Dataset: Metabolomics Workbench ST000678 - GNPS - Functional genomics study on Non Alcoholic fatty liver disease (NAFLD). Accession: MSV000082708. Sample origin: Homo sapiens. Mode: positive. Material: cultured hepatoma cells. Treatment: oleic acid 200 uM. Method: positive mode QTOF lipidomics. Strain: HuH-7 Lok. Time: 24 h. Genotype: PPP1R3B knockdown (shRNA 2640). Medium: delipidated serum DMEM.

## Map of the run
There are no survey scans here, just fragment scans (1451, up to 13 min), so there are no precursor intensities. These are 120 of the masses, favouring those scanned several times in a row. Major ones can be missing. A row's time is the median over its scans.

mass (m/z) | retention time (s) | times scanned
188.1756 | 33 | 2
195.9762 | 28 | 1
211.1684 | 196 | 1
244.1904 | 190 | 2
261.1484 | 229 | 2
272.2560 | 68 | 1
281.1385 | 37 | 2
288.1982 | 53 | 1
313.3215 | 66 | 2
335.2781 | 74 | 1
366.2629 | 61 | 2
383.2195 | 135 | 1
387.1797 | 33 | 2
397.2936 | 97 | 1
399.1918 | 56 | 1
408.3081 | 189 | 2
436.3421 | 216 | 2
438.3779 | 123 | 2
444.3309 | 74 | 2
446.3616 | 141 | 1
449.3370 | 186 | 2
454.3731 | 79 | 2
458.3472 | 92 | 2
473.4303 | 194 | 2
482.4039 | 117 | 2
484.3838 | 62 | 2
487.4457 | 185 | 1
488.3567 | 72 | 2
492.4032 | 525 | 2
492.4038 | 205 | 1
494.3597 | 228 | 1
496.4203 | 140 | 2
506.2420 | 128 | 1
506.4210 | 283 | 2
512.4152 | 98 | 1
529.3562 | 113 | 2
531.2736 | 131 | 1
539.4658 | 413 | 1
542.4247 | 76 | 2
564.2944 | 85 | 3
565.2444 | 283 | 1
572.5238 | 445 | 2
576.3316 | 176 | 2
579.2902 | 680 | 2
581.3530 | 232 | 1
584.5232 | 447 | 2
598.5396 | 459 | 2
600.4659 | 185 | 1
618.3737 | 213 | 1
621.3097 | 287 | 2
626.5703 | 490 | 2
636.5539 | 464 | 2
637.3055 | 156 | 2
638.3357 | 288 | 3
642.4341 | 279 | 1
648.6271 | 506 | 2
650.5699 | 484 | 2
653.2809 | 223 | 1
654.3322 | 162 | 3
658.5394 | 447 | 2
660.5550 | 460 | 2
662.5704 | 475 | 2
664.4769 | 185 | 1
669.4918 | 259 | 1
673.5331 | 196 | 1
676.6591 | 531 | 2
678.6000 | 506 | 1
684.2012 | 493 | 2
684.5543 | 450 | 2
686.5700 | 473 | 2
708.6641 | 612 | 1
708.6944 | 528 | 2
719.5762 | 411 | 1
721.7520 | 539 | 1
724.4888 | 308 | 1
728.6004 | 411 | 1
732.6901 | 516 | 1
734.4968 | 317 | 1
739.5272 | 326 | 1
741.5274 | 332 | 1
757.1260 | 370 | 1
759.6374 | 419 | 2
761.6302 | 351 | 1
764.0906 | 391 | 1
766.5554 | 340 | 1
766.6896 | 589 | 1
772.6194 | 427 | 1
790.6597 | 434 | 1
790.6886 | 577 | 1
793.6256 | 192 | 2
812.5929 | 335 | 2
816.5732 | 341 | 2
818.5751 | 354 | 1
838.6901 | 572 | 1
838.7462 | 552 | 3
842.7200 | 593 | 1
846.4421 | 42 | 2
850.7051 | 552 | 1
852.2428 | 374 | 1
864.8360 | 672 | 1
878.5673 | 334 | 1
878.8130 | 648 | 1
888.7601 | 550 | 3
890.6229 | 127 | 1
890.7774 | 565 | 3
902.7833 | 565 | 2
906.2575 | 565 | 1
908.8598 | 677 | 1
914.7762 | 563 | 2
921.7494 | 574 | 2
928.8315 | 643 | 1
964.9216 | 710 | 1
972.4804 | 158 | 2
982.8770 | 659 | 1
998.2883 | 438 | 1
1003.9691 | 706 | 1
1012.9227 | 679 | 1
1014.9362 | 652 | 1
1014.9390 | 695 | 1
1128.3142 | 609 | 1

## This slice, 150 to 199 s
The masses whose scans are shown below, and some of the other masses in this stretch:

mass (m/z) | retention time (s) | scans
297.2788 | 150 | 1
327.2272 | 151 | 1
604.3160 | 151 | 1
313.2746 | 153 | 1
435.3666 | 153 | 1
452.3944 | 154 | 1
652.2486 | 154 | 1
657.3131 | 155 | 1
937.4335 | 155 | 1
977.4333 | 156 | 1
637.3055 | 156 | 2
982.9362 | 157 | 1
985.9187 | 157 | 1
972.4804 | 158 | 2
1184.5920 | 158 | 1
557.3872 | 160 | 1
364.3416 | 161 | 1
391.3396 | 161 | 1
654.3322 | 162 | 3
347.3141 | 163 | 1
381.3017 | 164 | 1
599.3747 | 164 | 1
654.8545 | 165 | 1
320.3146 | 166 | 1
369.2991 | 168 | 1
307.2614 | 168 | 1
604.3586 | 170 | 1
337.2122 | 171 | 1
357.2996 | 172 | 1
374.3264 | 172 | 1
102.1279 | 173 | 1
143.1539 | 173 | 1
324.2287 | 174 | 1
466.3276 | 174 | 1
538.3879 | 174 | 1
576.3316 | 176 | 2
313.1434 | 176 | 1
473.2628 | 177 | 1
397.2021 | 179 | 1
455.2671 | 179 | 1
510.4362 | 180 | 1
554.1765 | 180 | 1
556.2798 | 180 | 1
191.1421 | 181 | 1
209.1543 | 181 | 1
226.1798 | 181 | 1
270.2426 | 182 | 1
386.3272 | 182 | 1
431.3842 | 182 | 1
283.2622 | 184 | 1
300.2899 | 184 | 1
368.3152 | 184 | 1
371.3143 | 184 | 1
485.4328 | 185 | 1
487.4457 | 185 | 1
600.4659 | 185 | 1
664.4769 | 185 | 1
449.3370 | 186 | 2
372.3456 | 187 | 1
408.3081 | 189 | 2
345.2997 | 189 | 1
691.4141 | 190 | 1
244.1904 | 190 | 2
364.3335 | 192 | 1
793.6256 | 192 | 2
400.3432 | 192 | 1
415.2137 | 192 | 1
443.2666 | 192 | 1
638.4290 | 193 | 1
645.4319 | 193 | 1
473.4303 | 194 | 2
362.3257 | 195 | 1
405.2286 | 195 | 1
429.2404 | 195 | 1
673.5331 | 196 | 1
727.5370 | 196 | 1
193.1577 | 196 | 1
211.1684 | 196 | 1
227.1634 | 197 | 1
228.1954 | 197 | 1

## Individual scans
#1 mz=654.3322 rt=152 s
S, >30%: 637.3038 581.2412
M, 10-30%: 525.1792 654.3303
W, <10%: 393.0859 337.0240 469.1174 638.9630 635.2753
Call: Tentatively CC(C)(C)c1ccc(OP2(=O)OCC3(CO2)COP(=O)(Oc2ccc(C(C)(C)C)cc2C(C)(C)C)OC3)c(C(C)(C)C)c1 (C33H50O8P2, [M+NH4]+).
Assigned peaks: m/z 393.0859 C15H23O8P2+ | m/z 469.1174 C21H27O8P2+ | m/z 525.1792 C25H35O8P2+ | m/z 581.2412 C29H43O8P2+ | m/z 637.3038 C33H51O8P2+ | m/z 654.3303 precursor
Structure candidates for C33H50O8P2 [M+NH4]+, most likely first: CC(C)(C)c1ccc(OP2(=O)OCC3(CO2)COP(=O)(Oc2ccc(C(C)(C)C)cc2C(C)(C)C)OC3)c(C(C)(C)C)c1: 0.63 | other: 0.37

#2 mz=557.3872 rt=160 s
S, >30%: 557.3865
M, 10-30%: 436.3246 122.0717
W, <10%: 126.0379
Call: Likely formula C32H53N4O2S ([M]+, ion C32H53N4O2S+). Class: Diazines.
Assigned peaks: m/z 122.0717 C6H8N3+ | m/z 436.3246 C26H46NO2S+ | m/z 557.3865 precursor
Structure candidates for C32H53N4O2S [M]+, most likely first: CCCCCCCCC=CCCCCCCCCCC(=O)OCCc1sc[n+](Cc2cnc(C)nc2N)c1C (in silico): 0.12 | CCCCCCCCC=CCCCCCCCCCC(=O)Nc1nc(C)ncc1C[n+]1csc(CCO)c1C (in silico): 0.08 | other: 0.80

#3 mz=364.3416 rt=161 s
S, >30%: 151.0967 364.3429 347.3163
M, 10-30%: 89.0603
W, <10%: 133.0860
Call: [M+NH4]+ of C20H42O4; probably 2-[2-(2-tetradecoxyethoxy)ethoxy]ethanol, CCCCCCCCCCCCCCOCCOCCOCCO or a near isomer. Class: Organooxygen compounds.
Assigned peaks: m/z 151.0967 C6H15O4+ | m/z 347.3163 C20H43O4+ | m/z 364.3429 precursor

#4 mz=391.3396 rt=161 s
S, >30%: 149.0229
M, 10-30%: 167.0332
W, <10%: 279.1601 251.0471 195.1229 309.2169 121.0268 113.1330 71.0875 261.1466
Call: Tentative composition C22H47O5+. This spectrum alone may not be enough to confirm it.

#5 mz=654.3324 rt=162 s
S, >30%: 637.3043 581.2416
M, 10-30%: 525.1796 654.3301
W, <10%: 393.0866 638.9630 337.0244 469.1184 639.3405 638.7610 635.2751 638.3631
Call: Tentatively CC(C)(C)c1ccc(OP2(=O)OCC3(CO2)COP(=O)(Oc2ccc(C(C)(C)C)cc2C(C)(C)C)OC3)c(C(C)(C)C)c1 (C33H50O8P2, [M+NH4]+).
Assigned peaks: m/z 393.0866 C15H23O8P2+ | m/z 469.1184 C21H27O8P2+ | m/z 525.1796 C25H35O8P2+ | m/z 581.2416 C29H43O8P2+ | m/z 637.3043 C33H51O8P2+ | m/z 654.3301 precursor
Structure candidates for C33H50O8P2 [M+NH4]+, most likely first: CC(C)(C)c1ccc(OP2(=O)OCC3(CO2)COP(=O)(Oc2ccc(C(C)(C)C)cc2C(C)(C)C)OC3)c(C(C)(C)C)c1: 0.63 | other: 0.37

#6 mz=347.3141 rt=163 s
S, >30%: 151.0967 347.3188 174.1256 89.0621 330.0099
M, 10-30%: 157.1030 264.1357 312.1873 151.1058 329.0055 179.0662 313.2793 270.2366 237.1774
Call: Elutes with scan 3, and the two masses fit one molecule, C20H42O4, as [M+NH4]+ there and [M+H]+ here. That would make the ion C20H43O4+.

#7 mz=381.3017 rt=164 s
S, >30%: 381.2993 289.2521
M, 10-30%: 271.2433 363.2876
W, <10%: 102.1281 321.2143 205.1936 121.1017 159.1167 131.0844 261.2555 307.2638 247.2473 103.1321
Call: Tentative composition C23H41O4+. This scan alone may not settle the call.
Assigned peaks: m/z 121.1017 C9H13+ | m/z 131.0844 C10H11+ | m/z 159.1167 C12H15+ | m/z 205.1936 C15H25+ | m/z 271.2433 C20H31+ | m/z 289.2521 C20H33O+ | m/z 307.2638 C20H35O2+ | m/z 363.2876 C23H39O3+ | m/z 381.2993 precursor

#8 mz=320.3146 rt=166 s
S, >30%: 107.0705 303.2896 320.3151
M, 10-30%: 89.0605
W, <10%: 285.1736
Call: Tentatively 2-(2-tetradecoxyethoxy)ethanol, CCCCCCCCCCCCCCOCCOCCO or a related isomer (C18H38O3, [M+NH4]+).
Assigned peaks: m/z 107.0705 C4H11O3+ | m/z 303.2896 C18H39O3+ | m/z 320.3151 precursor

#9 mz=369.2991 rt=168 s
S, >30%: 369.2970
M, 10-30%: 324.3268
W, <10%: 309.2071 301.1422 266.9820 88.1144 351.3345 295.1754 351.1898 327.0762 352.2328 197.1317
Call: Tentative composition C22H41O4+.

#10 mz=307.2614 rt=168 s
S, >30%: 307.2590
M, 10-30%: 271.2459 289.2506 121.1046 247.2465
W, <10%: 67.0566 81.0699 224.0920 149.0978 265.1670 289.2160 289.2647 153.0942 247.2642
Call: Precursor loses H2O to 289.2506. Fragments with one fitting formula: 81.0699 C6H9+. No confident formula. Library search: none.

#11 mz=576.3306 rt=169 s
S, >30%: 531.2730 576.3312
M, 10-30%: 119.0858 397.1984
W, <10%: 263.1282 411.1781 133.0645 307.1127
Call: Precursor loses C2H7N to 531.2730. Fragments with one fitting formula: 119.0858 C9H11+. Tentative formulas, best first: C28H51NO9P+ 0.20. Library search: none.

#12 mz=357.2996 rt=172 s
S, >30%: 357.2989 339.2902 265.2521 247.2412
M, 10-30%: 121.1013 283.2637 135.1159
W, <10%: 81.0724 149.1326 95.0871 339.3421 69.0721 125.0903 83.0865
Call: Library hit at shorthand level: MG 18:1 | C21H40O4 | [M+H]+. The chain is known only by its carbons and double bonds. (monoacylglycerol).
Assigned peaks: m/z 83.0865 C6H11+ | m/z 121.1013 C9H13+ | m/z 135.1159 C10H15+ | m/z 149.1326 C11H17+ | m/z 247.2412 C18H31+ | m/z 265.2521 C18H33O+ | m/z 283.2637 C18H35O2+ | m/z 339.2902 C21H39O3+ | m/z 357.2989 precursor

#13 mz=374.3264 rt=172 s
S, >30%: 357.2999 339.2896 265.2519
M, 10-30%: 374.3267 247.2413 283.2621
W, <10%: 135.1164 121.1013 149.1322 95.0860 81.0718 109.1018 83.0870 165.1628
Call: Appears at about the same time as scan 12, and the two masses fit one molecule, C21H40O4, as [M+H]+ there and [M+NH4]+ here. [M+NH4]+ of MG 18:1, C21H40O4.
Assigned peaks: m/z 95.0860 C7H11+ | m/z 121.1013 C9H13+ | m/z 135.1164 C10H15+ | m/z 149.1322 C11H17+ | m/z 247.2413 C18H31+ | m/z 265.2519 C18H33O+ | m/z 283.2621 C18H35O2+ | m/z 339.2896 C21H39O3+ | m/z 357.2999 C21H41O4+ | m/z 374.3267 precursor

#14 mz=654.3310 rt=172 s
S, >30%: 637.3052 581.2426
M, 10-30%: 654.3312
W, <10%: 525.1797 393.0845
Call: Tentatively CC(C)(C)c1ccc(OP2(=O)OCC3(CO2)COP(=O)(Oc2ccc(C(C)(C)C)cc2C(C)(C)C)OC3)c(C(C)(C)C)c1 (C33H50O8P2, [M+NH4]+).
Assigned peaks: m/z 525.1797 C25H35O8P2+ | m/z 581.2426 C29H43O8P2+ | m/z 637.3052 C33H51O8P2+ | m/z 654.3312 precursor
Structure candidates for C33H50O8P2 [M+NH4]+, most likely first: CC(C)(C)c1ccc(OP2(=O)OCC3(CO2)COP(=O)(Oc2ccc(C(C)(C)C)cc2C(C)(C)C)OC3)c(C(C)(C)C)c1: 0.63 | other: 0.37

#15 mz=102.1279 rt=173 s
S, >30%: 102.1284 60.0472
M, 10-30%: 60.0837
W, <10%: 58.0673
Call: Tentative composition C6H16N+.

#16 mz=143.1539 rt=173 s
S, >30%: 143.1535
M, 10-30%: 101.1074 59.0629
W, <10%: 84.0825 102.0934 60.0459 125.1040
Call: Likely formula C8H18N2 ([M+H]+, ion C8H19N2+).

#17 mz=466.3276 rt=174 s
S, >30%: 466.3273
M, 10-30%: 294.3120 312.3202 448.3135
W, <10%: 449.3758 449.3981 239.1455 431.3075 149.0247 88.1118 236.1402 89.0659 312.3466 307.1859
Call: Composition C23H49NO6P+; not identified further. This scan alone may not settle the call.

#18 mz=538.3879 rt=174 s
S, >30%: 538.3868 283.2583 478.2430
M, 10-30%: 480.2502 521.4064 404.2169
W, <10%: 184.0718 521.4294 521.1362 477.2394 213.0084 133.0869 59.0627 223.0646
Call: Composition C27H57NO7P+; not identified further. This scan alone may not settle the call.

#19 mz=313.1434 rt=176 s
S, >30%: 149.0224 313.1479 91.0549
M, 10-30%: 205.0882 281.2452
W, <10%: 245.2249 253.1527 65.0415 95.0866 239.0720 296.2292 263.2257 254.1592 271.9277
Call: Tentative formulas, best first: C19H21O4+ 0.71. If right, neutral C19H20O4, [M+H]+. Assuming C19H21O4+: assigned product ions: 239.0720 C15H11O3+, 149.0224 C8H5O3+, 95.0866 C7H11+, 91.0549 C7H7+. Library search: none.

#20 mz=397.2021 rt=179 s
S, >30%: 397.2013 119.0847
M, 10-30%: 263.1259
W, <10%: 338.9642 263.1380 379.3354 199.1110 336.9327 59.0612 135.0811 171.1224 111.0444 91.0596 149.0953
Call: Composition C24H29O5+; not identified further.
Assigned peaks: m/z 111.0444 C6H7O2+ | m/z 119.0847 C9H11+ | m/z 135.0811 C9H11O+ | m/z 199.1110 C14H15O+ | m/z 263.1259 C15H19O4+ | m/z 397.2013 precursor
Structure candidates for C24H30O6 [M+H-H2O]+, most likely first: Dimethyldibenzylidene sorbitol, Cc1ccc(C2OC3COC(c4ccc(C)c(C)c4)OC3C(C(O)CO)O2)cc1C: 0.21 | Cc1ccc(C)c(C2OC3COC(c4cc(C)ccc4C)OC3C(C(O)CO)O2)c1: 0.04 | other: 0.75

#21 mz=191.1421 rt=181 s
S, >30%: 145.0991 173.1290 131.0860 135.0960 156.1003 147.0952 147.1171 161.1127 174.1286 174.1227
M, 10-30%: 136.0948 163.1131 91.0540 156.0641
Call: Fragments with one fitting formula: 147.1171 C11H15+, 131.0860 C10H11+, 91.0540 C7H7+. No confident formula. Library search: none.

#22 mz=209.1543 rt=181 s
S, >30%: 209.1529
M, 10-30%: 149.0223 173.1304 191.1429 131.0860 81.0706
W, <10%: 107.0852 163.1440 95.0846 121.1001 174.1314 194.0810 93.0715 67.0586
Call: Tentative composition C13H21O2+.

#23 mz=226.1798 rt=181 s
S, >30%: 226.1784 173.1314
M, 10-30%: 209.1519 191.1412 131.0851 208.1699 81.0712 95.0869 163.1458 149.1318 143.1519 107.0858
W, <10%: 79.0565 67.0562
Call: Composition C13H24NO2+; not identified further. This scan alone may not settle the call.
Assigned peaks: m/z 107.0858 C8H11+ | m/z 131.0851 C10H11+ | m/z 149.1318 C11H17+ | m/z 173.1314 C13H17+ | m/z 208.1699 C13H22NO+ | m/z 226.1784 precursor

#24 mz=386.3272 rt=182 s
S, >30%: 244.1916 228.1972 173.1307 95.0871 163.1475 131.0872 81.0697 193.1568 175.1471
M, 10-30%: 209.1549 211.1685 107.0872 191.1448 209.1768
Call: Fragments with one fitting formula: 81.0697 C6H9+. No confident formula. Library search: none.

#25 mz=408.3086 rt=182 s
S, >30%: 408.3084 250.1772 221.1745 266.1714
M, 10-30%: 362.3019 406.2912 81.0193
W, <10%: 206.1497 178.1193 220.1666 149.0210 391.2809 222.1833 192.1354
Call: Composition C24H42NO4+; not identified further. This scan alone may not settle the call.

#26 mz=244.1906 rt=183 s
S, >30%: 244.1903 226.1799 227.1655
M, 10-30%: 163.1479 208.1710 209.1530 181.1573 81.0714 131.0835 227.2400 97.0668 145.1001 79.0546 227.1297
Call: Likely formula C13H25NO3 ([M+H]+, ion C13H26NO3+).
Assigned peaks: m/z 79.0546 C6H7+ | m/z 145.1001 C11H13+ | m/z 163.1479 C12H19+ | m/z 208.1710 C13H22NO+ | m/z 209.1530 C13H21O2+ | m/z 226.1799 C13H24NO2+ | m/z 227.1655 C13H23O3+ | m/z 244.1903 precursor

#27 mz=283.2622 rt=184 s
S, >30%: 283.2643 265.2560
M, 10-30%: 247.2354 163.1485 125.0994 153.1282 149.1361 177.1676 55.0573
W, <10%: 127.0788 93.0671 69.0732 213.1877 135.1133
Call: Composition C18H35O2+; not identified further.

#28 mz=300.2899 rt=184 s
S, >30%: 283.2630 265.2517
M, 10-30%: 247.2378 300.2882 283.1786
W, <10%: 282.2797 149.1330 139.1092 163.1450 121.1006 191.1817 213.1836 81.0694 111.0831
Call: Composition C18H38NO2+; not identified further.
Assigned peaks: m/z 81.0694 C6H9+ | m/z 121.1006 C9H13+ | m/z 149.1330 C11H17+ | m/z 213.1836 C13H25O2+ | m/z 265.2517 C18H33O+ | m/z 282.2797 C18H36NO+ | m/z 283.2630 C18H35O2+ | m/z 300.2882 precursor

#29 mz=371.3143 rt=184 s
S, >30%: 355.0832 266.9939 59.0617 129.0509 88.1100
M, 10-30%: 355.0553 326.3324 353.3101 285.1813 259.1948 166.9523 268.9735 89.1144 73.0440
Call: Composition C22H43O4+; not identified further. This scan alone may not settle the call.

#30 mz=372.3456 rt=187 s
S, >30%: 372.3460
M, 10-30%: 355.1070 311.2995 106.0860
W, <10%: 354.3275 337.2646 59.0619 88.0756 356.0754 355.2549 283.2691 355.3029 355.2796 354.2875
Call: Tentative composition C22H46NO3+.

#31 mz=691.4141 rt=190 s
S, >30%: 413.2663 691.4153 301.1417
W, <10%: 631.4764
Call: Likely formula C40H60O8 ([M+Na]+, ion C40H60NaO8+).

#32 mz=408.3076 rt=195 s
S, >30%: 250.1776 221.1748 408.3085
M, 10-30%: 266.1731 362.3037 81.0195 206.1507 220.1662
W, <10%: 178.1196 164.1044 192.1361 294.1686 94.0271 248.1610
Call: Tentative composition C24H42NO4+. This scan alone may not settle the call.

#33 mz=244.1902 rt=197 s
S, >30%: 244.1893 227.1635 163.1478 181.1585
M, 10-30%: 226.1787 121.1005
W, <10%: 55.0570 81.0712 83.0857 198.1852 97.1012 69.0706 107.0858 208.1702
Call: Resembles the [M+H]+ spectrum of Brassylic acid (O=C(O)CCCCCCCCCCCC(=O)O, m/z 245.1747); the precursor differs by +HN -O. That gives C13H25NO3 ([M+H]+). Treat the relationship as a lead only.
Assigned peaks: m/z 69.0706 C5H9+ | m/z 83.0857 C6H11+ | m/z 97.1012 C7H13+ | m/z 107.0858 C8H11+ | m/z 121.1005 C9H13+ | m/z 163.1478 C12H19+ | m/z 181.1585 C12H21O+ | m/z 198.1852 C12H24NO+ | m/z 208.1702 C13H22NO+ | m/z 226.1787 C13H24NO2+ | m/z 227.1635 C13H23O3+ | m/z 244.1893 precursor

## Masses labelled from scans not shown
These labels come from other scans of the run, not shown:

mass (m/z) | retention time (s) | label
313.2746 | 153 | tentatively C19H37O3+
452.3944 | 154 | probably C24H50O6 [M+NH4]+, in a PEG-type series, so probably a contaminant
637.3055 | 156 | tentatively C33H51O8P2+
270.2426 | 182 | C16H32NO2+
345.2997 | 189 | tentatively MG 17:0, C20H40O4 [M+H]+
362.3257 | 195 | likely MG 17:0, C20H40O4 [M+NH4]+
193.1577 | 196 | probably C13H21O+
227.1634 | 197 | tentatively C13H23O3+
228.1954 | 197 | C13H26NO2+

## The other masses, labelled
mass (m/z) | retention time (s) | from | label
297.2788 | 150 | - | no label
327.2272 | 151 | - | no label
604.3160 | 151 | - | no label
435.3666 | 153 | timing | probably [M+H]+ of the molecule that gives 452.3944 (C24H50O6), in a PEG-type series, so probably a contaminant
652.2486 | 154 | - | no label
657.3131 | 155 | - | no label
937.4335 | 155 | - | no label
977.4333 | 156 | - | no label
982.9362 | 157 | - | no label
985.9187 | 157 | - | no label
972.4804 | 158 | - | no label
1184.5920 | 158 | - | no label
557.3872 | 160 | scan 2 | probably C32H53N4O2S [M]+
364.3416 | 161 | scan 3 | likely 2-[2-(2-tetradecoxyethoxy)ethoxy]ethanol or an isomer, C20H42O4 [M+NH4]+, usually a lab contaminant
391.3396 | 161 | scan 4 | tentatively C22H47O5+
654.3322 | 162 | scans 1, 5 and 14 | tentatively CC(C)(C)c1ccc(OP2(=O)OCC3(CO2)COP(=O)(Oc2ccc(C(C)(C)C)cc2C(C)(C)C)OC3)c(C(C)(C)C)c1, C33H50O8P2 [M+NH4]+, usually a lab contaminant
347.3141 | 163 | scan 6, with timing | probably [M+H]+ of the molecule that gives 364.3416 (likely 2-[2-(2-tetradecoxyethoxy)ethoxy]ethanol or an isomer), usually a lab contaminant
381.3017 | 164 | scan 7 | tentatively C23H41O4+
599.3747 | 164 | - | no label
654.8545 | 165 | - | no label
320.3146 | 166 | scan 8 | tentatively 2-(2-tetradecoxyethoxy)ethanol or an isomer, C18H38O3 [M+NH4]+, usually a lab contaminant
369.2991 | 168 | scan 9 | tentatively C22H41O4+
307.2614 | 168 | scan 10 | no label
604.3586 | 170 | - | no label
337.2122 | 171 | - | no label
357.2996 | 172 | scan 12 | putatively MG 18:1, C21H40O4 [M+H]+
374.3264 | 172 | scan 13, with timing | probably [M+NH4]+ of the molecule that gives 357.2996 (putatively MG 18:1)
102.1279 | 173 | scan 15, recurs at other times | tentatively C6H16N+ (perhaps background, or a peak's tail)
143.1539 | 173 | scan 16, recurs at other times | probably C8H18N2 [M+H]+ (perhaps background, or a peak's tail)
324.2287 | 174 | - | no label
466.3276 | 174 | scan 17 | probably C23H49NO6P+
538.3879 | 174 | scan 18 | probably C27H57NO7P+
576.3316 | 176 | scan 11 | no label
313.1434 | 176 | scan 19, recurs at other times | no label (perhaps background, or a peak's tail)
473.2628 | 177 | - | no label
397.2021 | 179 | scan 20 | C24H29O5+
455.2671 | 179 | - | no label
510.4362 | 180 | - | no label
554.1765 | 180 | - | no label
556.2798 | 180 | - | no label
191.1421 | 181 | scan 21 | no label
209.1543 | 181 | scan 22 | tentatively C13H21O2+
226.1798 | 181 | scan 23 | probably C13H24NO2+
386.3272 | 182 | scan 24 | no label
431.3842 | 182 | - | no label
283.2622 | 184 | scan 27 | probably C18H35O2+
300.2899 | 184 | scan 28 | C18H38NO2+
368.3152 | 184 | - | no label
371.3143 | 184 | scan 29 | probably C22H43O4+
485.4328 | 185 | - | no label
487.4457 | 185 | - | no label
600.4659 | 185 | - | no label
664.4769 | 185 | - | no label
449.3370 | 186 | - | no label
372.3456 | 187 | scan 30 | tentatively C22H46NO3+
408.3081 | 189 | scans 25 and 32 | probably C24H42NO4+
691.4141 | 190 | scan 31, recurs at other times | probably C40H60O8 [M+Na]+ (perhaps background, or a peak's tail)
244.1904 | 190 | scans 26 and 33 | probably C13H25NO3 [M+H]+
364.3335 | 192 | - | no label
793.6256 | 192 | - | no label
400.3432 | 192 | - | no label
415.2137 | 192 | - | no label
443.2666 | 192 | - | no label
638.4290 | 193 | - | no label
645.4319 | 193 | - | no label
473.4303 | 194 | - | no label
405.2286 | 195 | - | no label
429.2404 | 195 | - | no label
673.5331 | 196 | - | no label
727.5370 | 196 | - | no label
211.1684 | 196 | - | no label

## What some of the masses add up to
- At 154 s, 2 masses probably come from one molecule, C24H50O6, in a PEG-type series, so probably a contaminant: 452.3944 [M+NH4]+ and 435.3666 [M+H]+.
- At 161 s, 2 masses probably come from one molecule, likely 2-[2-(2-tetradecoxyethoxy)ethoxy]ethanol or an isomer (C20H42O4), usually a lab contaminant: 364.3416 [M+NH4]+ and 347.3141 [M+H]+.
- At 172 s, 2 masses probably come from one molecule, putatively MG 18:1 (C21H40O4): 357.2996 [M+H]+ and 374.3264 [M+NH4]+.